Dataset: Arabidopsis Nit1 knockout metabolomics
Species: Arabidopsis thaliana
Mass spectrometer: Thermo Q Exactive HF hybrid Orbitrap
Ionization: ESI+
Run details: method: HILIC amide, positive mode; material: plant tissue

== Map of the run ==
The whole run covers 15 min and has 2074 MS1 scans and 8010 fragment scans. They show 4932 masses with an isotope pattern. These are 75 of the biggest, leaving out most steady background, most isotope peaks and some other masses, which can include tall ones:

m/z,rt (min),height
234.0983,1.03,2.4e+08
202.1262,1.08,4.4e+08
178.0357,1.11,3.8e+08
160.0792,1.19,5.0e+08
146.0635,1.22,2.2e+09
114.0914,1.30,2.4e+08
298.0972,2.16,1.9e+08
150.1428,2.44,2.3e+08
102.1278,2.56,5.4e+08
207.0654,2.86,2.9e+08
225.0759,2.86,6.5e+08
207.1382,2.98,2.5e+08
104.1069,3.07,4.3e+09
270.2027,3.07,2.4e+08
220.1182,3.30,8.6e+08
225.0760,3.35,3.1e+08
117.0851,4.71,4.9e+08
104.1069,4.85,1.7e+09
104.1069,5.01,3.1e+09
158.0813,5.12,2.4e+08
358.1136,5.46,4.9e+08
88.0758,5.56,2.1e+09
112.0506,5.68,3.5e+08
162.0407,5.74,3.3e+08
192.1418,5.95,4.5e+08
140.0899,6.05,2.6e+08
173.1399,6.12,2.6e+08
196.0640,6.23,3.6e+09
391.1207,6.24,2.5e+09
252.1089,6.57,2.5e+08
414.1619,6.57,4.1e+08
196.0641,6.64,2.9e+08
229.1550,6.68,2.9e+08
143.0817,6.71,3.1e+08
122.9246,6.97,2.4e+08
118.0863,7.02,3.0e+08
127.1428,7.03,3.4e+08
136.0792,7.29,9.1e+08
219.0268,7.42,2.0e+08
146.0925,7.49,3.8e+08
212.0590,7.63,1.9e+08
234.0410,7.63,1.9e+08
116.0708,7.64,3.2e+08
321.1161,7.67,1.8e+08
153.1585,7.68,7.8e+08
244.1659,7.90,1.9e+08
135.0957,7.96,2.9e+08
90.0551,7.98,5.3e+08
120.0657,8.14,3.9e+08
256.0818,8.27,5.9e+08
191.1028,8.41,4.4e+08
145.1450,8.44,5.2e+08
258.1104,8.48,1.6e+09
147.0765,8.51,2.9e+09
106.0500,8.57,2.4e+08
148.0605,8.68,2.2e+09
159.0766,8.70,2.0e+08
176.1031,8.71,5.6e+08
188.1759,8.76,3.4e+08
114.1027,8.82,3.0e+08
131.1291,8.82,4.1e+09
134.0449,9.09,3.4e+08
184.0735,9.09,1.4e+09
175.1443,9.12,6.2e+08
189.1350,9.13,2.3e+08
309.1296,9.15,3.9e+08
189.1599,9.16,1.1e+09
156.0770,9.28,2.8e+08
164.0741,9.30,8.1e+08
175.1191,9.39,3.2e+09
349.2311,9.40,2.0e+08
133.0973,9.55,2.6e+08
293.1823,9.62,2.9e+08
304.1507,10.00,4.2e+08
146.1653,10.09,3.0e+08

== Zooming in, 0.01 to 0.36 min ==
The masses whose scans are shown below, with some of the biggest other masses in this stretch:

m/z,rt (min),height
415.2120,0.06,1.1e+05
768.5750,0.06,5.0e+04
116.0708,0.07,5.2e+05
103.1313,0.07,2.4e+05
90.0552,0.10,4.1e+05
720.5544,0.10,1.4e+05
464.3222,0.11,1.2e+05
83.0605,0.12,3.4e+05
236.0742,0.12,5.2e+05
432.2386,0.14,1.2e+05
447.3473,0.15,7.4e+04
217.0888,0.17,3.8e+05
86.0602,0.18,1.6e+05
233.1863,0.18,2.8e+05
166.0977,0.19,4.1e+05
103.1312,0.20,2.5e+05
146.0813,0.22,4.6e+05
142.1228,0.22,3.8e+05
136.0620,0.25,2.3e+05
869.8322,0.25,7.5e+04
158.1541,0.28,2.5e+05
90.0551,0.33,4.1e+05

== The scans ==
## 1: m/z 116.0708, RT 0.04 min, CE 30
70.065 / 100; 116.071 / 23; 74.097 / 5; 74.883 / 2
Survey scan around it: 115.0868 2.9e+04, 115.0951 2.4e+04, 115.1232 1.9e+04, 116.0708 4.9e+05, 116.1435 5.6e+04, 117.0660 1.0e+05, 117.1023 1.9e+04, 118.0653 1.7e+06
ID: C5H10NO2+; most likely C5H9NO2 as [M+H]+. No structure assigned. Likely class: Carboxylic acids and derivatives.
Peak assignments:
- 116.071 = C5H10NO2+ precursor
- 70.065 = C4H8N+ (loss of CH2O2)
Structure candidates for C5H9NO2 [M+H]+, most likely first:
- Proline, O=C(O)C1CCCN1 (36%)
- Allylglycine, C=CCC(N)C(=O)O (3%)
- something else (61%)

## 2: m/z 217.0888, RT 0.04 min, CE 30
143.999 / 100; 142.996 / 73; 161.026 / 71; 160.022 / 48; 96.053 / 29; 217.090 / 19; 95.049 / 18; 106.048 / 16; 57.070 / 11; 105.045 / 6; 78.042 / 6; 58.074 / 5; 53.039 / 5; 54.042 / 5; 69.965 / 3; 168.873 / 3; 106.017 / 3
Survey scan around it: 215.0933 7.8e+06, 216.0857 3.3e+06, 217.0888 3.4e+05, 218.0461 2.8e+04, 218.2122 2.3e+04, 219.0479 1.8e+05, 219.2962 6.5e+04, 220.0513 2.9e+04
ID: Likely magnesium adduct ion: MgC4H16N3O4Na+.

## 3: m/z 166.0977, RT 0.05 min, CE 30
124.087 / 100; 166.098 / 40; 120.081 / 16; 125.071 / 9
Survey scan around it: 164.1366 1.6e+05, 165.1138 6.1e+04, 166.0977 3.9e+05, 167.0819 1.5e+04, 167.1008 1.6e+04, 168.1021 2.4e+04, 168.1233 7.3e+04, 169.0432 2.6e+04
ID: C8H12N3O+; most likely C8H11N3O as [M+H]+. No structure assigned.
Peak assignments:
- 166.098 = C8H12N3O+ precursor
- 125.071 = C6H9N2O+ (loss of C2H3N)
- 124.087 = C6H10N3+ (loss of C2H2O)

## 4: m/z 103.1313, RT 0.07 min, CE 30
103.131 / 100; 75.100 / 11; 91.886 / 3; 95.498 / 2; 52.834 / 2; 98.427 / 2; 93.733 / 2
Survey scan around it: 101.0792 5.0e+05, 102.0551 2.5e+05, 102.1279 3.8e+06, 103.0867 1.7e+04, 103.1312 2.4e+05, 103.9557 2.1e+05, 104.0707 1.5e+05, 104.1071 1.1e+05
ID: Best ion formula, uncertain: C6H16N+. The selected precursor is its M+1 isotope peak.

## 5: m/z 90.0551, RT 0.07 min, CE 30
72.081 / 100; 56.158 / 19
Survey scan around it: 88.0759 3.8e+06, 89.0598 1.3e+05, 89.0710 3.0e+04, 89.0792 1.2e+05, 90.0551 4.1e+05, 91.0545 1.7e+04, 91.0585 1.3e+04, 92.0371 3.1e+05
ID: Best ion formula, uncertain: C3H8NO2+. This scan alone may not settle the call. Some main peaks are unassigned, so the spectrum may be mixed.

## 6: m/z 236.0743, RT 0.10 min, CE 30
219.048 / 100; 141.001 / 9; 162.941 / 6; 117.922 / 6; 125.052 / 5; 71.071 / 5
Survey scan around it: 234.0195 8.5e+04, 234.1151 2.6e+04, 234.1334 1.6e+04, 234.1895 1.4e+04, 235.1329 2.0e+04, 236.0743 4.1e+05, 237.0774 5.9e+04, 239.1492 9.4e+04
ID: Best ion formula, uncertain: C12H14NO2S+.
Peak assignments:
- 219.048 = C12H11O2S+ (loss of NH3)
- 141.001 = C6H5O2S+ (loss of C6H9N)

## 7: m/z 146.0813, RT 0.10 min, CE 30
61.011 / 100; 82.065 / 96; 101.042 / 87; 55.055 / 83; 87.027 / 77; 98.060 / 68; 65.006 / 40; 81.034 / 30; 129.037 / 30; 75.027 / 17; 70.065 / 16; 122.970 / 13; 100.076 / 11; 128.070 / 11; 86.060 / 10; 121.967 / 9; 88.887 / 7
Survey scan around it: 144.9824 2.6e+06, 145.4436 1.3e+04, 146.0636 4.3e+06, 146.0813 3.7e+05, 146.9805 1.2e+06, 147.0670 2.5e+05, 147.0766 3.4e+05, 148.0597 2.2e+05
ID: The ion is C6H12NO3+. The spectrum may be mixed.

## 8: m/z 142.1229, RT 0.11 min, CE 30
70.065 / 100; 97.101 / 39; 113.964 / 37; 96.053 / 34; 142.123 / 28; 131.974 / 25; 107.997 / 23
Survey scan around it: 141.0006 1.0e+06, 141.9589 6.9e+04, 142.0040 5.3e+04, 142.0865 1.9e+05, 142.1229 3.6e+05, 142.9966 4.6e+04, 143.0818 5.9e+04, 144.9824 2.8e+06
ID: Best ion formula, uncertain: C8H16NO+.
Peak assignments:
- 142.123 = C8H16NO+ precursor
- 97.101 = C7H13+ (loss of CH3NO)
- 70.065 = C4H8N+ (loss of C4H8O)

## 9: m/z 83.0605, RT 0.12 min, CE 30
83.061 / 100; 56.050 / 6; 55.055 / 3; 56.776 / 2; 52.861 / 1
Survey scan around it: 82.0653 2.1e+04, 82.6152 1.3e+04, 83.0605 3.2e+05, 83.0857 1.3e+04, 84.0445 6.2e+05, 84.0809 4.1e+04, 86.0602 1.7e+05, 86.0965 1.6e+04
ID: C4H7N2+; most likely C4H6N2 as [M+H]+. No structure assigned.
Peak assignments:
- 83.061 = C4H7N2+ precursor
- 56.050 = C3H6N+ (loss of HCN)
Structure candidates for C4H6N2 [M+H]+, most likely first:
- Fomepizole, Cc1cn[nH]c1 (9%)
- 4-methylimidazole, Cc1cnc[nH]1 (5%)
- N-methylpyrazole, Cn1cccn1 (4%)
- 5-methyl-1H-pyrazole, Cc1ccn[nH]1 (3%)
- 1-Methylimidazole, Cn1ccnc1 (3%)
- something else (76%)

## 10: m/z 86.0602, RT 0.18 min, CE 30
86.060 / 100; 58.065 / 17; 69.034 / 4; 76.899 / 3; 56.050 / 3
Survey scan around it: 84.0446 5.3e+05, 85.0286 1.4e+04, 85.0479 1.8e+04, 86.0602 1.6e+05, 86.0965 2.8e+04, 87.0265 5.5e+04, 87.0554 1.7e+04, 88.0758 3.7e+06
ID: C4H8NO+; most likely C4H7NO as [M+H]+. No structure assigned.
Peak assignments:
- 86.060 = C4H8NO+ precursor
- 69.034 = C4H5O+ (loss of NH3)
- 58.065 = C3H8N+ (loss of CO)
- 56.050 = C3H6N+ (loss of CH2O)
Structure candidates for C4H7NO [M+H]+, most likely first:
- 2-(methylamino)cyclopropan-1-one, CNC1CC1=O (14%)
- Methacrylamide, C=C(C)C(N)=O (8%)
- something else (78%)

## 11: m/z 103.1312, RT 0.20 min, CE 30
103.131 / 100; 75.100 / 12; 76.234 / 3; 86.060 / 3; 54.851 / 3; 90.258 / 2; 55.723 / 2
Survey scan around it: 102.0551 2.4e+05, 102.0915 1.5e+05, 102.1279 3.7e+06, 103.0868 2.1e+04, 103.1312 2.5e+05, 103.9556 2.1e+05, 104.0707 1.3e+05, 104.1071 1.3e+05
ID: Best ion formula, uncertain: C6H16N+. The selected precursor is its M+1 isotope peak.

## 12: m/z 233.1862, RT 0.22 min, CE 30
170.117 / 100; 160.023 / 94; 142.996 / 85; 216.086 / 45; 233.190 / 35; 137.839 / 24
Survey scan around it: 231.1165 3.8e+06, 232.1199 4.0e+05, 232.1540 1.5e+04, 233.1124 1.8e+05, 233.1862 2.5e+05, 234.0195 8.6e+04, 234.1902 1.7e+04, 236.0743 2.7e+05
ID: Best ion formula, uncertain: C11H25N2O3+. Some main peaks are unassigned, so the spectrum may be mixed.

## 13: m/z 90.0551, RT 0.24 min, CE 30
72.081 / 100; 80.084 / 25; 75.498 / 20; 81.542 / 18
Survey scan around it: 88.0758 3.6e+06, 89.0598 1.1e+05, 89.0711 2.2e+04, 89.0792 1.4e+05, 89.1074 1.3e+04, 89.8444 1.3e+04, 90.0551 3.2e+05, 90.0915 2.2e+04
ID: The ion is C3H8NO2+. This scan alone may not settle the call. Some main peaks are unassigned, so the spectrum may be mixed.

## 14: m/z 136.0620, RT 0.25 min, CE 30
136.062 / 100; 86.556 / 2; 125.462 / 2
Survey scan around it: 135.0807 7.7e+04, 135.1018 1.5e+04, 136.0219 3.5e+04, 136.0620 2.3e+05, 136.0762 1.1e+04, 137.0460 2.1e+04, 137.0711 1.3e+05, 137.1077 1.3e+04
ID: The ion is C5H6N5+. This scan alone may not settle the call.

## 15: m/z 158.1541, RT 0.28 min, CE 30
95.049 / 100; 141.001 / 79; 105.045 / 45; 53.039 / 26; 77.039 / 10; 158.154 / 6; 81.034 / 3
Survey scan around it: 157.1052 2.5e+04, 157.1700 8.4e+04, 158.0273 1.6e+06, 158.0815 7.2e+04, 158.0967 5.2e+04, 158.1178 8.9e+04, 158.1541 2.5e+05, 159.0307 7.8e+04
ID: Best ion formula, uncertain: C9H20NO+. This spectrum alone may not be enough to confirm it. Some main peaks are unassigned, so the spectrum may be mixed. The spectrum may be mixed.

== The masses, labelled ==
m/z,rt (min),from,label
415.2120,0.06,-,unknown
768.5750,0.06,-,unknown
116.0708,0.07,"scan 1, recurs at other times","probably C5H9NO2 [M+H]+ (perhaps background, or a peak's tail)"
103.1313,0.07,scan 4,perhaps an isotope peak of C6H16N+
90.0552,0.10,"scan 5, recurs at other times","tentatively C3H8NO2+ (the spectrum may be mixed) (perhaps background, or a peak's tail)"
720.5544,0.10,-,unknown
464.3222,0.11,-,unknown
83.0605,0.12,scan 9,probably C4H6N2 [M+H]+
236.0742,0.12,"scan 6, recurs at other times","tentatively C12H14NO2S+ (perhaps background, or a peak's tail)"
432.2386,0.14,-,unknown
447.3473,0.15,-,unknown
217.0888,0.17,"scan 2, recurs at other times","probably a magnesium adduct ion (perhaps background, or a peak's tail)"
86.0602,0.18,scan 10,probably C4H7NO [M+H]+
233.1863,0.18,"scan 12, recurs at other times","tentatively C11H25N2O3+ (the spectrum may be mixed) (perhaps background, or a peak's tail)"
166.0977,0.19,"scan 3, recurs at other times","probably C8H11N3O [M+H]+ (perhaps background, or a peak's tail)"
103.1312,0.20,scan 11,perhaps an isotope peak of C6H16N+
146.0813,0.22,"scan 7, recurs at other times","probably C6H12NO3+ (the spectrum may be mixed) (perhaps background, or a peak's tail)"
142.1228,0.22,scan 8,tentatively C8H16NO+
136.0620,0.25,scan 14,probably C5H6N5+
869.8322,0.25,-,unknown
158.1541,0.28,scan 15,tentatively C9H20NO+ (the spectrum may be mixed)
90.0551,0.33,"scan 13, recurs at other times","probably C3H8NO2+ (the spectrum may be mixed) (perhaps background, or a peak's tail)"